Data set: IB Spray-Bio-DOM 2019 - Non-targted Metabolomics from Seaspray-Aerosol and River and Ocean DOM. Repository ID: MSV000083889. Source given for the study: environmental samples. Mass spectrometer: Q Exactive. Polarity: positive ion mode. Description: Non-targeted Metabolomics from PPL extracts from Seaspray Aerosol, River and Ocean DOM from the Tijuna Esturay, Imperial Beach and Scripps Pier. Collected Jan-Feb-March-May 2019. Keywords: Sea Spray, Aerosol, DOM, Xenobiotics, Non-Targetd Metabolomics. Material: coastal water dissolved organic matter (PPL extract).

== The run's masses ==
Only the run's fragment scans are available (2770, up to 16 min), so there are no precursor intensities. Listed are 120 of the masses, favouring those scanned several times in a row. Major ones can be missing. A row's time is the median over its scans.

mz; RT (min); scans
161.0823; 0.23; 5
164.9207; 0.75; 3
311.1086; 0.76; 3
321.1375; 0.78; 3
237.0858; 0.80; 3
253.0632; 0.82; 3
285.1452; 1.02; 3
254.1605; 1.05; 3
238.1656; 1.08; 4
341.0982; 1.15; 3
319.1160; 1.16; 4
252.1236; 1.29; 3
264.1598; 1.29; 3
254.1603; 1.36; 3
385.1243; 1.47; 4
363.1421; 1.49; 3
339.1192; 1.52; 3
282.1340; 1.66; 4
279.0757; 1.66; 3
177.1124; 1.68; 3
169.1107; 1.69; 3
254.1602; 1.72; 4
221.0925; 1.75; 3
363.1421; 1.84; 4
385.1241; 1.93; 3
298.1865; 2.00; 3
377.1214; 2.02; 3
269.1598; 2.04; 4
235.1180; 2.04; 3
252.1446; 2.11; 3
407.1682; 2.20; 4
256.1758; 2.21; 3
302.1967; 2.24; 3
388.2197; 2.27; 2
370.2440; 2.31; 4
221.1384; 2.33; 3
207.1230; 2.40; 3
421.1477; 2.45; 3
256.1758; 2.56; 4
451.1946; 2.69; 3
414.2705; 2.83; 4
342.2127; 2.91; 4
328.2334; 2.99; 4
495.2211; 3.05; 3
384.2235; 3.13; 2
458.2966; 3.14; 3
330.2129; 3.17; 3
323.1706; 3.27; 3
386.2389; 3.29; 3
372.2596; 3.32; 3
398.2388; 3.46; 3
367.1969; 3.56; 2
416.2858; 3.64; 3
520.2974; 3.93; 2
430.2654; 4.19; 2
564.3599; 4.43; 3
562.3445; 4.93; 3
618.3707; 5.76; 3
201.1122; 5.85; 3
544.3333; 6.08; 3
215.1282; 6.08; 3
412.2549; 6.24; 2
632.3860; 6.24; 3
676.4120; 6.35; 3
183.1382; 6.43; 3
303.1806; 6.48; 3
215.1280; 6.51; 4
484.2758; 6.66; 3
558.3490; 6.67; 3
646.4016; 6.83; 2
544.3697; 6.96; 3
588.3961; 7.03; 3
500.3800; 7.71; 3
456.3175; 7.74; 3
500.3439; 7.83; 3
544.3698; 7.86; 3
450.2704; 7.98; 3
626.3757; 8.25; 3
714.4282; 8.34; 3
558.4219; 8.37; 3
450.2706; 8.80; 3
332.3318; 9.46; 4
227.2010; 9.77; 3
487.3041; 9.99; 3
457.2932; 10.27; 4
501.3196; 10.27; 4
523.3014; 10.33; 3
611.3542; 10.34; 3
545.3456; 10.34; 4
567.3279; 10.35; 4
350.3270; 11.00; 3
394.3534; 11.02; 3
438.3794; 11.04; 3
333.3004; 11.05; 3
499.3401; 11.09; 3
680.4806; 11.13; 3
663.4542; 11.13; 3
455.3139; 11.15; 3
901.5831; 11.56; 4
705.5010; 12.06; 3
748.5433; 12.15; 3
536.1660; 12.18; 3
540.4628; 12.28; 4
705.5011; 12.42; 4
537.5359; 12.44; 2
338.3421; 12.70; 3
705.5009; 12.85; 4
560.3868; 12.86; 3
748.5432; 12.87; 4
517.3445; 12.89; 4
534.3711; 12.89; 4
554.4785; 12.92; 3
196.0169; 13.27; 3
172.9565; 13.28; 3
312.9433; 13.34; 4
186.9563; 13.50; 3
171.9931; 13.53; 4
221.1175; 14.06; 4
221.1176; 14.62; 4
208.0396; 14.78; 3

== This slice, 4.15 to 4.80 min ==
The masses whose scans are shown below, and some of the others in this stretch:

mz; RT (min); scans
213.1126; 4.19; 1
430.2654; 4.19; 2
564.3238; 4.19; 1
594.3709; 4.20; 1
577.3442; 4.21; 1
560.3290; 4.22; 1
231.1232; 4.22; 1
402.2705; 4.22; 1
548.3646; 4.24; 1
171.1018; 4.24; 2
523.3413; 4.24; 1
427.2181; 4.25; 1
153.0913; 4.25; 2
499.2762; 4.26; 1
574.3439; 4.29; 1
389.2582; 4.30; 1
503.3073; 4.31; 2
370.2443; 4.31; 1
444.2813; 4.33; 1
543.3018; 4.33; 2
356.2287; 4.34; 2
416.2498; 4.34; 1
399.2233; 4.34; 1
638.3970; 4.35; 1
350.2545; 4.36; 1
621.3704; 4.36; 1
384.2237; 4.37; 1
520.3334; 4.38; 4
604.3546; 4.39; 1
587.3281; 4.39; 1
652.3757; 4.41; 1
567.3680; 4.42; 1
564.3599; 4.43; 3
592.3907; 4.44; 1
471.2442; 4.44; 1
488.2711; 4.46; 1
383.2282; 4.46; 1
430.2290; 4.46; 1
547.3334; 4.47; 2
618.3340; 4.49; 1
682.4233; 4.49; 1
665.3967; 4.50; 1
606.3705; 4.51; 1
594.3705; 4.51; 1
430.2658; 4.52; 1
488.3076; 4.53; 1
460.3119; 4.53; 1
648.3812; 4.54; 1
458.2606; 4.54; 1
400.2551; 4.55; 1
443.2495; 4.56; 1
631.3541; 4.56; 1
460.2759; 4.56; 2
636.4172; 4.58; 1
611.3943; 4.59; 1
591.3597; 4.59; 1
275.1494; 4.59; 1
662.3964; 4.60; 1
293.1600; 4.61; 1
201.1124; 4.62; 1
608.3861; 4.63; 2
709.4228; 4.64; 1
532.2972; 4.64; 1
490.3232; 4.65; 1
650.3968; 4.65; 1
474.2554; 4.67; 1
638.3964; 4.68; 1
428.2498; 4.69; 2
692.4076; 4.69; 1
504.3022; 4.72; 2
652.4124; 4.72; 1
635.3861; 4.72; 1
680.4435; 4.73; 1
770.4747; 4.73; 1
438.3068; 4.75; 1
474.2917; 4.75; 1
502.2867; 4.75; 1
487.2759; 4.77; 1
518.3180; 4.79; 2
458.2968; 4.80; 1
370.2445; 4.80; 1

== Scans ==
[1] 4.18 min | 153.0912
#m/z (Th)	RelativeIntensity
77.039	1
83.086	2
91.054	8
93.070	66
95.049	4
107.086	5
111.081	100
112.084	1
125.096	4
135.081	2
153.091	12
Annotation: Composition C9H13O2+; not identified further.
Fragment ions:
91.054: C7H7+
93.070: C7H9+
95.049: C6H7O+
107.086: C8H11+
111.081: C7H11O+
153.091: precursor

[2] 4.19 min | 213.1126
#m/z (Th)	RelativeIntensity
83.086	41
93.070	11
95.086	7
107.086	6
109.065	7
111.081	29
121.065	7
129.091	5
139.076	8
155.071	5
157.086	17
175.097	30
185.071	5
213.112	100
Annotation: Composition C11H17O4+; not identified further.
Fragment ions:
83.086: C6H11+
93.070: C7H9+
95.086: C7H11+
107.086: C8H11+
109.065: C7H9O+
111.081: C7H11O+
121.065: C8H9O+
129.091: C7H13O2+
139.076: C8H11O2+
155.071: C8H11O3+
157.086: C8H13O3+
175.097: C8H15O4+
213.112: precursor

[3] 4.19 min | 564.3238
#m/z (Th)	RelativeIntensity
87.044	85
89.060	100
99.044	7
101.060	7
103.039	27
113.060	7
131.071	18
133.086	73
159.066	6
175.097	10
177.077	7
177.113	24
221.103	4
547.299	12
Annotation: Likely formula C23H46O14 ([M+NH4]+, ion C23H50NO14+).
Fragment ions:
87.044: C4H7O2+
89.060: C4H9O2+
99.044: C5H7O2+
101.060: C5H9O2+
103.039: C4H7O3+
113.060: C6H9O2+
131.071: C6H11O3+
159.066: C7H11O4+
175.097: C8H15O4+
177.077: C7H13O5+
221.103: C9H17O6+
547.299: C23H47O14+

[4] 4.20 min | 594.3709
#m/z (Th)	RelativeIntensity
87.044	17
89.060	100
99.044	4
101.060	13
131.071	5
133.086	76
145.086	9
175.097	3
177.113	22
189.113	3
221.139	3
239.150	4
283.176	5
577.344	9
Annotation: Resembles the [M+NH4]+ spectrum of dodecaethylene glycol (OCCOCCOCCOCCOCCOCCOCCOCCOCCOCCOCCOCCO, m/z 564.3590); the precursor differs by +CH2O. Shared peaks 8, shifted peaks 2. Likely C25H52O14, observed as [M+NH4]+. The formula is firmer than the structure.
Fragment ions:
87.044: C4H7O2+
89.060: C4H9O2+
131.071: C6H11O3+
175.097: C8H15O4+
221.139: C10H21O5+
577.344: C25H53O14+

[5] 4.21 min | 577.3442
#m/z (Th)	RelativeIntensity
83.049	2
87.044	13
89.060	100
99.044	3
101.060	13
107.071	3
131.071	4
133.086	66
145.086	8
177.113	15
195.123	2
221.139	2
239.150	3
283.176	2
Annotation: Appears at about the same time as scan 4, and together they fit one molecule, C25H52O14, as [M+NH4]+ there and [M+H]+ here. That would make the ion C25H53O14+.
Fragment ions:
87.044: C4H7O2+
89.060: C4H9O2+
101.060: C5H9O2+
145.086: C7H13O3+

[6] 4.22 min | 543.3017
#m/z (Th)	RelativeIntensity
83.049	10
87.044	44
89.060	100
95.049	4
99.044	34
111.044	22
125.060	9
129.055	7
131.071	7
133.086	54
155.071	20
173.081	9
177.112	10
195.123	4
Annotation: Composition C24H47O13+; not identified further.
Fragment ions:
83.049: C5H7O+
87.044: C4H7O2+
89.060: C4H9O2+
95.049: C6H7O+
99.044: C5H7O2+
111.044: C6H7O2+
125.060: C7H9O2+
129.055: C6H9O3+
131.071: C6H11O3+
155.071: C8H11O3+
173.081: C8H13O4+
195.123: C8H19O5+

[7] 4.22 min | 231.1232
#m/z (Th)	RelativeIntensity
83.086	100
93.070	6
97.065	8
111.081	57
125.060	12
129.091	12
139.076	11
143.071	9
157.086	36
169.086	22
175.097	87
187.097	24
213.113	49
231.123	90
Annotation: A weak lead: MG 8:1;O2, C11H20O6, [M+H-H2O]+.
Fragment ions:
83.086: C6H11+
93.070: C7H9+
97.065: C6H9O+
111.081: C7H11O+
125.060: C7H9O2+
129.091: C7H13O2+
139.076: C8H11O2+
143.071: C7H11O3+
157.086: C8H13O3+
169.086: C9H13O3+
175.097: C8H15O4+
187.097: C9H15O4+
213.113: C11H17O4+
231.123: precursor

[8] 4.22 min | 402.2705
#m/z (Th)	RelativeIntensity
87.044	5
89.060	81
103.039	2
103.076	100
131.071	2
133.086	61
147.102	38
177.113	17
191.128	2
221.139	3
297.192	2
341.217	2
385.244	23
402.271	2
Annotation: Likely COCCOCCOCCOCCOCCOCCOCCOCCO (C17H36O9, [M+NH4]+).
Fragment ions:
87.044: C4H7O2+
89.060: C4H9O2+
103.076: C5H11O2+
147.102: C7H15O3+
385.244: C17H37O9+
402.271: precursor
Structure candidates for C17H36O9 [M+NH4]+, most likely first:
COCCOCCOCCOCCOCCOCCOCCOCCO: 77%
not listed: 23%

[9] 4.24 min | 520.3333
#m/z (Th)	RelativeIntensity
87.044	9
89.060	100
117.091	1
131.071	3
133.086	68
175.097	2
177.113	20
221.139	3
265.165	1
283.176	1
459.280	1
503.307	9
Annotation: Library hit: undecaethylene glycol; C22H46O12; [M+NH4]+; OCCOCCOCCOCCOCCOCCOCCOCCOCCOCCOCCO.
Fragment ions:
87.044: C4H7O2+
89.060: C4H9O2+
131.071: C6H11O3+
175.097: C8H15O4+
221.139: C10H21O5+
503.307: C22H47O12+

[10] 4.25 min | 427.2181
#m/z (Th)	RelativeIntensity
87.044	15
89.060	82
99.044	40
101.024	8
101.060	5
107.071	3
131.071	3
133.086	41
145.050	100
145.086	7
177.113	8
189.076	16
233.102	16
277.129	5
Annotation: Likely formula C18H34O11 ([M+H]+, ion C18H35O11+).
Fragment ions:
87.044: C4H7O2+
89.060: C4H9O2+
99.044: C5H7O2+
101.024: C4H5O3+
101.060: C5H9O2+
145.050: C6H9O4+
145.086: C7H13O3+
189.076: C8H13O5+
233.102: C10H17O6+
277.129: C12H21O7+

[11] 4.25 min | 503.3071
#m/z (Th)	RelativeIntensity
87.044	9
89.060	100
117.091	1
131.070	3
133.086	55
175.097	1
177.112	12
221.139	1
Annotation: [M+H]+, C22H46O12, OCCOCCOCCOCCOCCOCCOCCOCCOCCOCCOCCO, undecaethylene glycol [level 2] Isomers are not excluded.
Fragment ions:
87.044: C4H7O2+
89.060: C4H9O2+
117.091: C6H13O2+
131.070: C6H11O3+
175.097: C8H15O4+
221.139: C10H21O5+

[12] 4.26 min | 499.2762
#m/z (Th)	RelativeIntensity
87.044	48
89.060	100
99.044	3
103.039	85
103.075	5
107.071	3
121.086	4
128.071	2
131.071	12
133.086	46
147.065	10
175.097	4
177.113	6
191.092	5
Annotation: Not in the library, but it fragments like undecaethylene glycol (OCCOCCOCCOCCOCCOCCOCCOCCOCCOCCOCCO) offset by -4.0313 = -H4. (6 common, 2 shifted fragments) So [M+H]+ of C22H42O12. The link is tentative.
Fragment ions:
87.044: C4H7O2+
89.060: C4H9O2+
103.039: C4H7O3+
107.071: C4H11O3+
131.071: C6H11O3+
175.097: C8H15O4+

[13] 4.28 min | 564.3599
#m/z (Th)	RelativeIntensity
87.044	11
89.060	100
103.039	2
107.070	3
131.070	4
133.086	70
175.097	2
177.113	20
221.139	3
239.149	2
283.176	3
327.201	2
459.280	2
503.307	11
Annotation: Tentative: dodecaethylene glycol (C24H50O13, [M+NH4]+), OCCOCCOCCOCCOCCOCCOCCOCCOCCOCCOCCOCCO, or a close isomer. Belongs to Organooxygen compounds.
Fragment ions:
87.044: C4H7O2+
89.060: C4H9O2+
131.070: C6H11O3+
175.097: C8H15O4+
221.139: C10H21O5+
503.307: C22H47O12+

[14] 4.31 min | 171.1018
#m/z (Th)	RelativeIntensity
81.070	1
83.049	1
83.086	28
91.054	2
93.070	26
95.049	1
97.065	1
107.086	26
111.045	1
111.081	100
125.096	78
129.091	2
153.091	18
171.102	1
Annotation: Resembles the [M+H]+ spectrum of 3-phenyllactic acid (O=C(O)C(O)Cc1ccccc1, m/z 167.0703); the precursor differs by +H4. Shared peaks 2, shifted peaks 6. Formula C9H14O3, [M+H]+. Probably four more hydrogens; the site is not known. The formula is firmer than the structure.
Fragment ions:
81.070: C6H9+
83.086: C6H11+
91.054: C7H7+
93.070: C7H9+
107.086: C8H11+
111.081: C7H11O+
125.096: C8H13O+
153.091: C9H13O2+
171.102: precursor

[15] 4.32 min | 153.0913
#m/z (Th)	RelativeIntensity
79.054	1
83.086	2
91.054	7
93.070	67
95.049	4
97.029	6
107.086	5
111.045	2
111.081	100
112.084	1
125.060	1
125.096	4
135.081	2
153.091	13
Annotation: Comes out with scan 14, and together they fit one molecule, C9H14O3, as [M+H]+ there and [M+H-H2O]+ here. So this ion is probably C9H13O2+.
Fragment ions:
91.054: C7H7+
93.070: C7H9+
95.049: C6H7O+
97.029: C5H5O2+
107.086: C8H11+
111.081: C7H11O+
125.096: C8H13O+
153.091: precursor

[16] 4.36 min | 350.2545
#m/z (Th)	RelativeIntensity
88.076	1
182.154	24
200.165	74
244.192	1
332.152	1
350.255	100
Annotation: Likely formula C17H35NO6 ([M+H]+, ion C17H36NO6+).
Fragment ions:
182.154: C11H20NO+
200.165: C11H22NO2+
350.255: precursor
Structure candidates for C17H35NO6 [M+H]+, most likely first:
O=C(CCCCCCCCO)NCCOCCOCCOCCO: 43%
not listed: 57%

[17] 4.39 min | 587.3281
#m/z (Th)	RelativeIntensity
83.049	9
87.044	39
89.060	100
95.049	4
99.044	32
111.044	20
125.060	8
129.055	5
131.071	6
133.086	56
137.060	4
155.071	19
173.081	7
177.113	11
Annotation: Composition C26H51O14+; not identified further.
Fragment ions:
83.049: C5H7O+
87.044: C4H7O2+
89.060: C4H9O2+
95.049: C6H7O+
99.044: C5H7O2+
111.044: C6H7O2+
125.060: C7H9O2+
129.055: C6H9O3+
131.071: C6H11O3+
137.060: C8H9O2+
155.071: C8H11O3+
173.081: C8H13O4+

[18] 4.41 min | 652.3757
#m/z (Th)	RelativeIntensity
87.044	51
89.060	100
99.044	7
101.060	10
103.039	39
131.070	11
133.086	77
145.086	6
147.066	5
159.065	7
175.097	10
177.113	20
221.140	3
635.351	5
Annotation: Likely formula C27H54O16 ([M+NH4]+, ion C27H58NO16+).
Fragment ions:
87.044: C4H7O2+
89.060: C4H9O2+
99.044: C5H7O2+
101.060: C5H9O2+
103.039: C4H7O3+
131.070: C6H11O3+
145.086: C7H13O3+
147.066: C6H11O4+
159.065: C7H11O4+
175.097: C8H15O4+
635.351: C27H55O16+

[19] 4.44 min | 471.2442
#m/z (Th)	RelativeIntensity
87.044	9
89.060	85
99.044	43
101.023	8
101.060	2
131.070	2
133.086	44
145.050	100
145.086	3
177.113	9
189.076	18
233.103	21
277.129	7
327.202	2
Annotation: Likely formula C20H38O12 ([M+H]+, ion C20H39O12+).
Fragment ions:
87.044: C4H7O2+
89.060: C4H9O2+
99.044: C5H7O2+
101.023: C4H5O3+
145.050: C6H9O4+
189.076: C8H13O5+
233.103: C10H17O6+
277.129: C12H21O7+
Structure candidates for C20H38O12 [M+H]+, most likely first:
O=C(O)CCC(=O)OCCOCCOCCOCCOCCOCCOCCOCCO (in silico): 9%
O=C(CCC(=O)OCCOCCOCCOCCO)OCCOCCOCCOCCO: 5%
not listed: 86%

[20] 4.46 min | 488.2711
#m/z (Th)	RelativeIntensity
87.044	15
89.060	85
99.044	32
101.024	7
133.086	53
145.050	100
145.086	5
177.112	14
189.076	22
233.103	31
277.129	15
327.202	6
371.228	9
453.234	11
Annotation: Comes out with scan 19, and the two masses fit one molecule, C20H38O12, as [M+H]+ there and [M+NH4]+ here. So this ion is probably C20H42NO12+.
Fragment ions:
87.044: C4H7O2+
89.060: C4H9O2+
99.044: C5H7O2+
101.024: C4H5O3+
145.050: C6H9O4+
145.086: C7H13O3+
189.076: C8H13O5+
233.103: C10H17O6+
327.202: C14H31O8+
371.228: C16H35O9+
453.234: C20H37O11+
Structure candidates for C20H38O12 [M+NH4]+, most likely first:
O=C(O)CCC(=O)OCCOCCOCCOCCOCCOCCOCCOCCO (in silico): 19%
not listed: 81%

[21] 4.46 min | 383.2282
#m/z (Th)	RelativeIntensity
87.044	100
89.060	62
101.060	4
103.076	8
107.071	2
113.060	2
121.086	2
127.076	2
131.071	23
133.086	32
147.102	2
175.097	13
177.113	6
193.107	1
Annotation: Likely formula C17H34O9 ([M+H]+, ion C17H35O9+).
Fragment ions:
87.044: C4H7O2+
89.060: C4H9O2+
103.076: C5H11O2+
131.071: C6H11O3+
175.097: C8H15O4+
Structure candidates for C17H34O9 [M+H]+, most likely first:
COCCOCCOCCOCCOCCOCCOCCC(=O)OC: 13%
2-methoxy-1,4,7,10,13,16,19,22-octaoxacyclotetracosane, COC1COCCOCCOCCOCCOCCOCCOCCO1: 6%
not listed: 81%

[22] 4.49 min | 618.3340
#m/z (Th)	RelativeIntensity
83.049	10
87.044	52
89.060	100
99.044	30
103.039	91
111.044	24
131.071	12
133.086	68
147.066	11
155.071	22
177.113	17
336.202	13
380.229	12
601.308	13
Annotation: Likely formula C26H48O15 ([M+NH4]+, ion C26H52NO15+). Class: Furofurans.
Fragment ions:
83.049: C5H7O+
87.044: C4H7O2+
89.060: C4H9O2+
99.044: C5H7O2+
103.039: C4H7O3+
111.044: C6H7O2+
131.071: C6H11O3+
147.066: C6H11O4+
155.071: C8H11O3+
336.202: C15H30NO7+
380.229: C17H34NO8+
601.308: C26H49O15+

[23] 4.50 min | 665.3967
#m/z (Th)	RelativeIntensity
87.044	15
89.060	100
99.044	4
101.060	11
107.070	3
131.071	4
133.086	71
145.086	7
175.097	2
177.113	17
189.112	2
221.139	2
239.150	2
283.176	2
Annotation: Tentative composition C29H61O16+.
Fragment ions:
87.044: C4H7O2+
89.060: C4H9O2+
101.060: C5H9O2+
131.071: C6H11O3+
145.086: C7H13O3+
Structure candidates for C29H60O16 [M+H]+, most likely first:
OCCOCCOCCOCCOCCOCCOCCOCC(O)COCCOCCOCCOCCOCCOCCO (in silico): 5%
OCCOCCOCCOCCOCCOCCOCCOCCOCCOCCOCCOCCOCCOCC(O)CO (in silico): 3%
OCCOCCOCCOCCOCCOCCOCCOCOCCOCCOCCOCCOCCOCCOCCO (in silico): 3%
not listed: 89%

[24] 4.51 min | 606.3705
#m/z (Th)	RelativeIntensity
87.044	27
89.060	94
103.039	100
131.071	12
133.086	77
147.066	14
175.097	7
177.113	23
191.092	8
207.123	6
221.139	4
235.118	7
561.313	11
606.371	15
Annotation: Likely formula C26H52O14 ([M+NH4]+, ion C26H56NO14+).
Fragment ions:
87.044: C4H7O2+
89.060: C4H9O2+
103.039: C4H7O3+
131.071: C6H11O3+
147.066: C6H11O4+
175.097: C8H15O4+
191.092: C8H15O5+
207.123: C9H19O5+
235.118: C10H19O6+
561.313: C24H49O14+
606.371: precursor
Structure candidates for C26H52O14 [M+NH4]+, most likely first:
CCOC(=O)COCCOCCOCCOCCOCCOCCOCCOCCOCCOCCOCCO (in silico): 11%
COC(=O)CCOCCOCCOCCOCCOCCOCCOCCOCCOCCOCCOCCO: 6%
not listed: 83%

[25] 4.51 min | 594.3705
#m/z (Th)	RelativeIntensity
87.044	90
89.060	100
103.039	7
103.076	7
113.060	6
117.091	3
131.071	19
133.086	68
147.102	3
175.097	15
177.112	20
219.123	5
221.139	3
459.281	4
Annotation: Likely formula C25H52O14 ([M+NH4]+, ion C25H56NO14+).
Fragment ions:
87.044: C4H7O2+
89.060: C4H9O2+
103.039: C4H7O3+
103.076: C5H11O2+
113.060: C6H9O2+
131.071: C6H11O3+
175.097: C8H15O4+
219.123: C10H19O5+
459.281: C20H43O11+

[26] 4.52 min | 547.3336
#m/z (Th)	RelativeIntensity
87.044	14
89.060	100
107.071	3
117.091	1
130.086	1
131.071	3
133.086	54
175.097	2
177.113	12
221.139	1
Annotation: This mass peaks at the same time as that of scan 13, and together they fit one molecule, C24H50O13, as [M+NH4]+ there and [M+H]+ here. Likely dodecaethylene glycol, OCCOCCOCCOCCOCCOCCOCCOCCOCCOCCOCCOCCO (C24H50O13, [M+H]+). Class: Organooxygen compounds.
Fragment ions:
87.044: C4H7O2+
89.060: C4H9O2+
Structure candidates for C24H50O13 [M+H]+, most likely first:
dodecaethylene glycol, OCCOCCOCCOCCOCCOCCOCCOCCOCCOCCOCCOCCO: 84%
not listed: 16%

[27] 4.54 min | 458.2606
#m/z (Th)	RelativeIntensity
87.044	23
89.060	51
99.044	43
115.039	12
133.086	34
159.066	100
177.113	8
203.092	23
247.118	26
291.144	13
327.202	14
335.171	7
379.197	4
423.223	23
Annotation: Likely formula C19H36O11 ([M+NH4]+, ion C19H40NO11+).
Fragment ions:
87.044: C4H7O2+
89.060: C4H9O2+
99.044: C5H7O2+
115.039: C5H7O3+
159.066: C7H11O4+
203.092: C9H15O5+
247.118: C11H19O6+
327.202: C14H31O8+
423.223: C19H35O10+
Structure candidates for C19H36O11 [M+NH4]+, most likely first:
O=C(O)CCCC(=O)OCCOCCOCCOCCOCCOCCOCCO (in silico): 19%
not listed: 81%

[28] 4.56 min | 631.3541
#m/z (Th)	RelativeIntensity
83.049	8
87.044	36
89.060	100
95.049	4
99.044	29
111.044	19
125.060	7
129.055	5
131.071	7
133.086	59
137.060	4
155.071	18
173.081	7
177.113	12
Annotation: Composition C28H55O15+; not identified further.
Fragment ions:
83.049: C5H7O+
87.044: C4H7O2+
89.060: C4H9O2+
95.049: C6H7O+
99.044: C5H7O2+
111.044: C6H7O2+
125.060: C7H9O2+
129.055: C6H9O3+
131.071: C6H11O3+
137.060: C8H9O2+
155.071: C8H11O3+
173.081: C8H13O4+

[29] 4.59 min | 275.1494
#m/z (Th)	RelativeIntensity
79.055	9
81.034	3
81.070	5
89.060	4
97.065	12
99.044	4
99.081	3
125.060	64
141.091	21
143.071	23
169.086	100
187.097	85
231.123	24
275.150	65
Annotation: Composition C13H23O6+; not identified further.
Fragment ions:
79.055: C6H7+
81.070: C6H9+
89.060: C4H9O2+
97.065: C6H9O+
125.060: C7H9O2+
141.091: C8H13O2+
143.071: C7H11O3+
169.086: C9H13O3+
187.097: C9H15O4+
231.123: C11H19O5+
275.150: precursor

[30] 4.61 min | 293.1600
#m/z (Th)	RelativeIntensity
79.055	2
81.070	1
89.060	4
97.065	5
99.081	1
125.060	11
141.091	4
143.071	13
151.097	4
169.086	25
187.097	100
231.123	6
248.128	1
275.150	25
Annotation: Likely formula C13H24O7 ([M+H]+, ion C13H25O7+).
Fragment ions:
89.060: C4H9O2+
97.065: C6H9O+
125.060: C7H9O2+
141.091: C8H13O2+
143.071: C7H11O3+
187.097: C9H15O4+
231.123: C11H19O5+
275.150: C13H23O6+
Structure candidates for C13H24O7 [M+H]+, most likely first:
O=C(O)CCCCCC(=O)OCCOCCOCCO (in silico): 11%
O=C(CCCCCC(=O)OCCOCCO)OCCO (in silico): 4%
COC(=O)CCCCC(=O)OCCOCCOCCO (in silico): 3%
not listed: 82%

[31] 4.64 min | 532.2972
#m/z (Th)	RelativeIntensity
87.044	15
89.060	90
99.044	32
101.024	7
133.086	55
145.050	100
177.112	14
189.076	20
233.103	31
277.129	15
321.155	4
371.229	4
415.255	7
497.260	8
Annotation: Likely formula C22H42O13 ([M+NH4]+, ion C22H46NO13+).
Fragment ions:
87.044: C4H7O2+
89.060: C4H9O2+
99.044: C5H7O2+
101.024: C4H5O3+
145.050: C6H9O4+
189.076: C8H13O5+
233.103: C10H17O6+
277.129: C12H21O7+
371.229: C16H35O9+
415.255: C18H39O10+
497.260: C22H41O12+
Structure candidates for C22H42O13 [M+NH4]+, most likely first:
O=C(O)CCC(=O)OCCOCCOCCOCCOCCOCCOCCOCCOCCO (in silico): 16%
not listed: 84%

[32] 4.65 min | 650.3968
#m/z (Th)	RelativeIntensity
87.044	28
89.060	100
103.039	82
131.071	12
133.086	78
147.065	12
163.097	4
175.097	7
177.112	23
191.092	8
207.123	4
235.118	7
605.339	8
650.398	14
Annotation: Likely formula C28H56O15 ([M+NH4]+, ion C28H60NO15+). Class: Carboxylic acids and derivatives.
Fragment ions:
87.044: C4H7O2+
89.060: C4H9O2+
103.039: C4H7O3+
131.071: C6H11O3+
147.065: C6H11O4+
175.097: C8H15O4+
191.092: C8H15O5+
207.123: C9H19O5+
235.118: C10H19O6+
605.339: C26H53O15+
650.398: precursor
Structure candidates for C28H56O15 [M+NH4]+, most likely first:
CCOC(=O)COCCOCCOCCOCCOCCOCCOCCOCCOCCOCCOCCOCCO (in silico): 6%
COC(=O)CCOCCOCCOCCOCCOCCOCCOCCOCCOCCOCCOCCOCCO: 4%
not listed: 90%

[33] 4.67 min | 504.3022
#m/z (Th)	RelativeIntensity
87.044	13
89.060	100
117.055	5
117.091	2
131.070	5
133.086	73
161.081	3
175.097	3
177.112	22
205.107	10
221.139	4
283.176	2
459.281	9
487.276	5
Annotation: Likely formula C21H42O12 ([M+NH4]+, ion C21H46NO12+). Class: Carboxylic acids and derivatives.
Fragment ions:
87.044: C4H7O2+
89.060: C4H9O2+
117.055: C5H9O3+
131.070: C6H11O3+
205.107: C9H17O5+
459.281: C20H43O11+
487.276: C21H43O12+
Structure candidates for C21H42O12 [M+NH4]+, most likely first:
O=C(O)CCOCCOCCOCCOCCOCCOCCOCCOCCOCCO: 15%
COC(=O)COCCOCCOCCOCCOCCOCCOCCOCCOCCO: 7%
not listed: 78%

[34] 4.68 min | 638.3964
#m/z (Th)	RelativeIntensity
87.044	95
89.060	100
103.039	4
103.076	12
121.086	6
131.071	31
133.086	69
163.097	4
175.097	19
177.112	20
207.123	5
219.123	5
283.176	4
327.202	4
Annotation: Likely formula C27H56O15 ([M+NH4]+, ion C27H60NO15+).
Fragment ions:
87.044: C4H7O2+
89.060: C4H9O2+
103.076: C5H11O2+
121.086: C5H13O3+
131.071: C6H11O3+
175.097: C8H15O4+
207.123: C9H19O5+
219.123: C10H19O5+

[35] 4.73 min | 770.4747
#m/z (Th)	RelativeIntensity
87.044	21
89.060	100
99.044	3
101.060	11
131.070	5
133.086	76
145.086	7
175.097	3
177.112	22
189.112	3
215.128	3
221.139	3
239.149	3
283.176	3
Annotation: Likely formula C33H68O18 ([M+NH4]+, ion C33H72NO18+).
Fragment ions:
87.044: C4H7O2+
89.060: C4H9O2+
101.060: C5H9O2+
131.070: C6H11O3+
145.086: C7H13O3+
Structure candidates for C33H68O18 [M+NH4]+, most likely first:
OCCOCCOCCOCCOCCOCC(COCCOCCOCCOCCOCCO)OCCOCCOCCOCCOCCO: 13%
not listed: 87%

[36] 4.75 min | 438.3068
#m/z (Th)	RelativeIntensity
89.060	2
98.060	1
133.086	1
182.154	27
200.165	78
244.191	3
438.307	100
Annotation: Composition C21H44NO8+; not identified further.
Fragment ions:
182.154: C11H20NO+
200.165: C11H22NO2+
438.307: precursor

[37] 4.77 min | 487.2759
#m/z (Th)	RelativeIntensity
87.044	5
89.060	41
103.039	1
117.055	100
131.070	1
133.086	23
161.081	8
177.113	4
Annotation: Elutes with scan 33, and the two masses fit one molecule, C21H42O12, as [M+NH4]+ there and [M+H]+ here. [M+H]+ of C21H42O12; best candidate, uncertain: COC(=O)COCCOCCOCCOCCOCCOCCOCCOCCOCCO. Class: Carboxylic acids and derivatives.
Fragment ions:
87.044: C4H7O2+
89.060: C4H9O2+
117.055: C5H9O3+
161.081: C7H13O4+
Structure candidates for C21H42O12 [M+H]+, most likely first:
COC(=O)COCCOCCOCCOCCOCCOCCOCCOCCOCCO: 63%
O=C(O)CCOCCOCCOCCOCCOCCOCCOCCOCCOCCO: 7%
not listed: 30%

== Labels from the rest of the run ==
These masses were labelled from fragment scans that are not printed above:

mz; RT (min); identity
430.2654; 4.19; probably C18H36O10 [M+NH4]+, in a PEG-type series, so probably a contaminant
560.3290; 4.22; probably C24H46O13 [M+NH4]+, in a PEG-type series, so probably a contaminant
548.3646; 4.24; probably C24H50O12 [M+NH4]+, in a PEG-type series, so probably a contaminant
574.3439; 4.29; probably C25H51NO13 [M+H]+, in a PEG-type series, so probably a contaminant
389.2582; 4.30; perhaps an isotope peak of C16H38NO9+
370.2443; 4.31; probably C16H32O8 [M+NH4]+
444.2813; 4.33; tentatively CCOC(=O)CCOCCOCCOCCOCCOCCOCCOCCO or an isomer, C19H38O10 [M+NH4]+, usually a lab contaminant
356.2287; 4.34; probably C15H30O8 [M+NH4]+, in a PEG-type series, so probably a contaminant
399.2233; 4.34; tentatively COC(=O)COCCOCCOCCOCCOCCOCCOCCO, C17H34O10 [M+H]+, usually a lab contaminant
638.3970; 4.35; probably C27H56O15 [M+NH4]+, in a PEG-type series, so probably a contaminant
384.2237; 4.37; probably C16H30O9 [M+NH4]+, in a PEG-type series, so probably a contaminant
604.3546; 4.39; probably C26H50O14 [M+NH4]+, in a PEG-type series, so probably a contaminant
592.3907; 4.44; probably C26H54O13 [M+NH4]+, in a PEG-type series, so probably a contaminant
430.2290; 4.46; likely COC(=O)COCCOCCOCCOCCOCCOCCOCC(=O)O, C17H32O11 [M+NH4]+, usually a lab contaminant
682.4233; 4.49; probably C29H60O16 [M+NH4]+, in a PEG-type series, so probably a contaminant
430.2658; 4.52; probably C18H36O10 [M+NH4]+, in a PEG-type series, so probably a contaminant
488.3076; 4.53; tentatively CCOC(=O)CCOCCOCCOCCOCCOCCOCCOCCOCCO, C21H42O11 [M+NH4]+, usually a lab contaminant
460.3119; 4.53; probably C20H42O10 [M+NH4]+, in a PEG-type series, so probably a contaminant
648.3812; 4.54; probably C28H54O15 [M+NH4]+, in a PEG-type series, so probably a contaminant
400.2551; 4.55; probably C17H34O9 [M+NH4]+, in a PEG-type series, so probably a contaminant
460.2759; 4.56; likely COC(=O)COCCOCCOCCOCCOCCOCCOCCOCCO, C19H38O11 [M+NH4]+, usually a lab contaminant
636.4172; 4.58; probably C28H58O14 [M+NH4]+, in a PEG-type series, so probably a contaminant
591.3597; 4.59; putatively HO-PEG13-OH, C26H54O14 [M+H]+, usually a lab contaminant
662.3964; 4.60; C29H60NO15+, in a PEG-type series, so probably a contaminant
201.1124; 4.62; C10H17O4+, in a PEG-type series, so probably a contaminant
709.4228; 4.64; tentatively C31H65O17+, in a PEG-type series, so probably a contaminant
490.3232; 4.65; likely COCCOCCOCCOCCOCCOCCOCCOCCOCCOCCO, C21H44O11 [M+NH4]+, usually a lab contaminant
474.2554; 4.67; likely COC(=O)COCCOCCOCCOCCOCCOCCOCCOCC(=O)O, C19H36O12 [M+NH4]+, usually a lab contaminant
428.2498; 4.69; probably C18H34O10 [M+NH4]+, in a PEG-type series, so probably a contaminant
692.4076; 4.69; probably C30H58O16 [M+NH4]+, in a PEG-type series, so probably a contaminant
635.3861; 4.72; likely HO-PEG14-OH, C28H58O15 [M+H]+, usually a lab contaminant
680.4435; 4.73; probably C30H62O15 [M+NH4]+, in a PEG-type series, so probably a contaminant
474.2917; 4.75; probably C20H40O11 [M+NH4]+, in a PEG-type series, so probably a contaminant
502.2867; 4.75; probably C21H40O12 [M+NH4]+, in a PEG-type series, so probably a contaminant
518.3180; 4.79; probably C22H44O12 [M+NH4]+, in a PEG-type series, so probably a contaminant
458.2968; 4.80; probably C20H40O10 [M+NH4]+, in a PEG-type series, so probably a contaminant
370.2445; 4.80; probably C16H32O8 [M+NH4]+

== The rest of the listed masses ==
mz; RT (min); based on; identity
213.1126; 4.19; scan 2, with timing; probably [M+H-2H2O]+ of the molecule that gives 231.1232 (tentatively MG 8:1;O2)
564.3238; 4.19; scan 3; probably C23H46O14 [M+NH4]+, in a PEG-type series, so probably a contaminant
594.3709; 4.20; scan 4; probably C25H52O14 [M+NH4]+, in a PEG-type series, so probably a contaminant
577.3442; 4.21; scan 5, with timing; probably [M+H]+ of the molecule that gives 594.3709 (C25H52O14), in a PEG-type series, so probably a contaminant
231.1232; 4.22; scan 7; tentatively MG 8:1;O2, C11H20O6 [M+H-H2O]+
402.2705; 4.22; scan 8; likely COCCOCCOCCOCCOCCOCCOCCOCCO, C17H36O9 [M+NH4]+, usually a lab contaminant
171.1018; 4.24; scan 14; probably C9H14O3 [M+H]+
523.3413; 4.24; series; probably a PEG-type polymer or detergent, in a series with steps of C2H4O
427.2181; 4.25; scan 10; probably C18H34O11 [M+H]+
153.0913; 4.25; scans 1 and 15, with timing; probably [M+H-H2O]+ of the molecule that gives 171.1018 (C9H14O3)
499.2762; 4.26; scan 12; probably C22H42O12 [M+H]+, in a PEG-type series, so probably a contaminant
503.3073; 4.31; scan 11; putatively undecaethylene glycol, C22H46O12 [M+H]+, usually a lab contaminant
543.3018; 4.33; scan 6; C24H47O13+, in a PEG-type series, so probably a contaminant
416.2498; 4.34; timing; probably [M+NH4]+ of the molecule that gives 399.2233 (tentatively COC(=O)COCCOCCOCCOCCOCCOCCOCCO), usually a lab contaminant
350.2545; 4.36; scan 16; probably C17H35NO6 [M+H]+, in a PEG-type series, so probably a contaminant
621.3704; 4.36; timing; probably [M+H]+ of the molecule that gives 638.3970 (C27H56O15), in a PEG-type series, so probably a contaminant
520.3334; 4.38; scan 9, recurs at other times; putatively undecaethylene glycol, C22H46O12 [M+NH4]+, usually a lab contaminant (perhaps background, or a peak's tail)
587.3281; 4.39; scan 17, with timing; probably [M+H]+ of the molecule that gives 604.3546 (C26H50O14), in a PEG-type series, so probably a contaminant
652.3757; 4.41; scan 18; probably C27H54O16 [M+NH4]+
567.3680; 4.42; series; probably a PEG-type polymer or detergent, in a series with steps of C2H4O
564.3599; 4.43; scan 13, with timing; probably [M+NH4]+ of the molecule that gives 547.3334 (likely dodecaethylene glycol), usually a lab contaminant
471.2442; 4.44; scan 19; probably C20H38O12 [M+H]+
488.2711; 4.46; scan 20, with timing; probably [M+NH4]+ of the molecule that gives 471.2442 (C20H38O12)
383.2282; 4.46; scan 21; probably C17H34O9 [M+H]+
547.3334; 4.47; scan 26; likely dodecaethylene glycol, C24H50O13 [M+H]+, usually a lab contaminant
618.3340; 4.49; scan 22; probably C26H48O15 [M+NH4]+
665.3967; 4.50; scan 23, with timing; probably [M+H]+ of the molecule that gives 682.4233 (C29H60O16), in a PEG-type series, so probably a contaminant
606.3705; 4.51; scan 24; probably C26H52O14 [M+NH4]+, in a PEG-type series, so probably a contaminant
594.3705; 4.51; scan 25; probably C25H52O14 [M+NH4]+, in a PEG-type series, so probably a contaminant
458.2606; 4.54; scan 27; probably C19H36O11 [M+NH4]+, in a PEG-type series, so probably a contaminant
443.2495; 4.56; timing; probably [M+H]+ of the molecule that gives 460.2759 (likely COC(=O)COCCOCCOCCOCCOCCOCCOCCOCCO), usually a lab contaminant
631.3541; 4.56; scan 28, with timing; probably [M+H]+ of the molecule that gives 648.3812 (C28H54O15), in a PEG-type series, so probably a contaminant
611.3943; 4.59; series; probably a PEG-type polymer or detergent, in a series with steps of C2H4O
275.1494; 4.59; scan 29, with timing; probably [M+H-H2O]+ of the molecule that gives 293.1600 (C13H24O7)
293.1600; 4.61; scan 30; probably C13H24O7 [M+H]+
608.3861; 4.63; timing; probably [M+NH4]+ of the molecule that gives 591.3597 (putatively HO-PEG13-OH), usually a lab contaminant
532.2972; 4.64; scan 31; probably C22H42O13 [M+NH4]+, in a PEG-type series, so probably a contaminant
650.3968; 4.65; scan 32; probably C28H56O15 [M+NH4]+, in a PEG-type series, so probably a contaminant
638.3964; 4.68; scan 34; probably C27H56O15 [M+NH4]+, in a PEG-type series, so probably a contaminant
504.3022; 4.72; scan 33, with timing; probably [M+NH4]+ of the molecule that gives 487.2759 (tentatively COC(=O)COCCOCCOCCOCCOCCOCCOCCOCCOCCO), usually a lab contaminant
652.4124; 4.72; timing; probably [M+NH4]+ of the molecule that gives 635.3861 (likely HO-PEG14-OH), usually a lab contaminant
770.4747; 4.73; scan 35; probably C33H68O18 [M+NH4]+, in a PEG-type series, so probably a contaminant
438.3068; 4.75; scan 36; C21H44NO8+, in a PEG-type series, so probably a contaminant
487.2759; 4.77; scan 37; tentatively COC(=O)COCCOCCOCCOCCOCCOCCOCCOCCOCCO, C21H42O12 [M+H]+, usually a lab contaminant

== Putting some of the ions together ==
- At 4.20 min, 2 masses probably come from one molecule, C25H52O14, in a PEG-type series, so probably a contaminant: 594.3709 [M+NH4]+ and 577.3442 [M+H]+.
- At 4.22 min, 2 masses probably come from one molecule, tentatively MG 8:1;O2 (C11H20O6): 231.1232 [M+H-H2O]+ and 213.1126 [M+H-2H2O]+.
- At 4.24 min, 2 masses probably come from one molecule, C9H14O3: 171.1018 [M+H]+ and 153.0913 [M+H-H2O]+.
- At 4.34 min, 2 masses probably come from one molecule, tentatively COC(=O)COCCOCCOCCOCCOCCOCCOCCO (C17H34O10), usually a lab contaminant: 399.2233 [M+H]+ and 416.2498 [M+NH4]+.
- At 4.35 min, 2 masses probably come from one molecule, C27H56O15, in a PEG-type series, so probably a contaminant: 638.3970 [M+NH4]+ and 621.3704 [M+H]+.
- At 4.39 min, 2 masses probably come from one molecule, C26H50O14, in a PEG-type series, so probably a contaminant: 604.3546 [M+NH4]+ and 587.3281 [M+H]+.
- At 4.44 min, 2 masses probably come from one molecule, C20H38O12: 471.2442 [M+H]+ and 488.2711 [M+NH4]+.
- At 4.47 min, 2 masses probably come from one molecule, likely dodecaethylene glycol (C24H50O13), usually a lab contaminant: 547.3334 [M+H]+ and 564.3599 [M+NH4]+.
- At 4.49 min, 2 masses probably come from one molecule, C29H60O16, in a PEG-type series, so probably a contaminant: 682.4233 [M+NH4]+ and 665.3967 [M+H]+.
- At 4.54 min, 2 masses probably come from one molecule, C28H54O15, in a PEG-type series, so probably a contaminant: 648.3812 [M+NH4]+ and 631.3541 [M+H]+.
- At 4.56 min, 2 masses probably come from one molecule, likely COC(=O)COCCOCCOCCOCCOCCOCCOCCOCCO (C19H38O11), usually a lab contaminant: 460.2759 [M+NH4]+ and 443.2495 [M+H]+.
- At 4.59 min, 2 masses probably come from one molecule, putatively HO-PEG13-OH (C26H54O14), usually a lab contaminant: 591.3597 [M+H]+ and 608.3861 [M+NH4]+.
- At 4.61 min, 2 masses probably come from one molecule, C13H24O7: 293.1600 [M+H]+ and 275.1494 [M+H-H2O]+.
- At 4.72 min, 2 masses probably come from one molecule, likely HO-PEG14-OH (C28H58O15), usually a lab contaminant: 635.3861 [M+H]+ and 652.4124 [M+NH4]+.
- At 4.77 min, 2 masses probably come from one molecule, tentatively COC(=O)COCCOCCOCCOCCOCCOCCOCCOCCOCCO (C21H42O12), usually a lab contaminant: 487.2759 [M+H]+ and 504.3022 [M+NH4]+.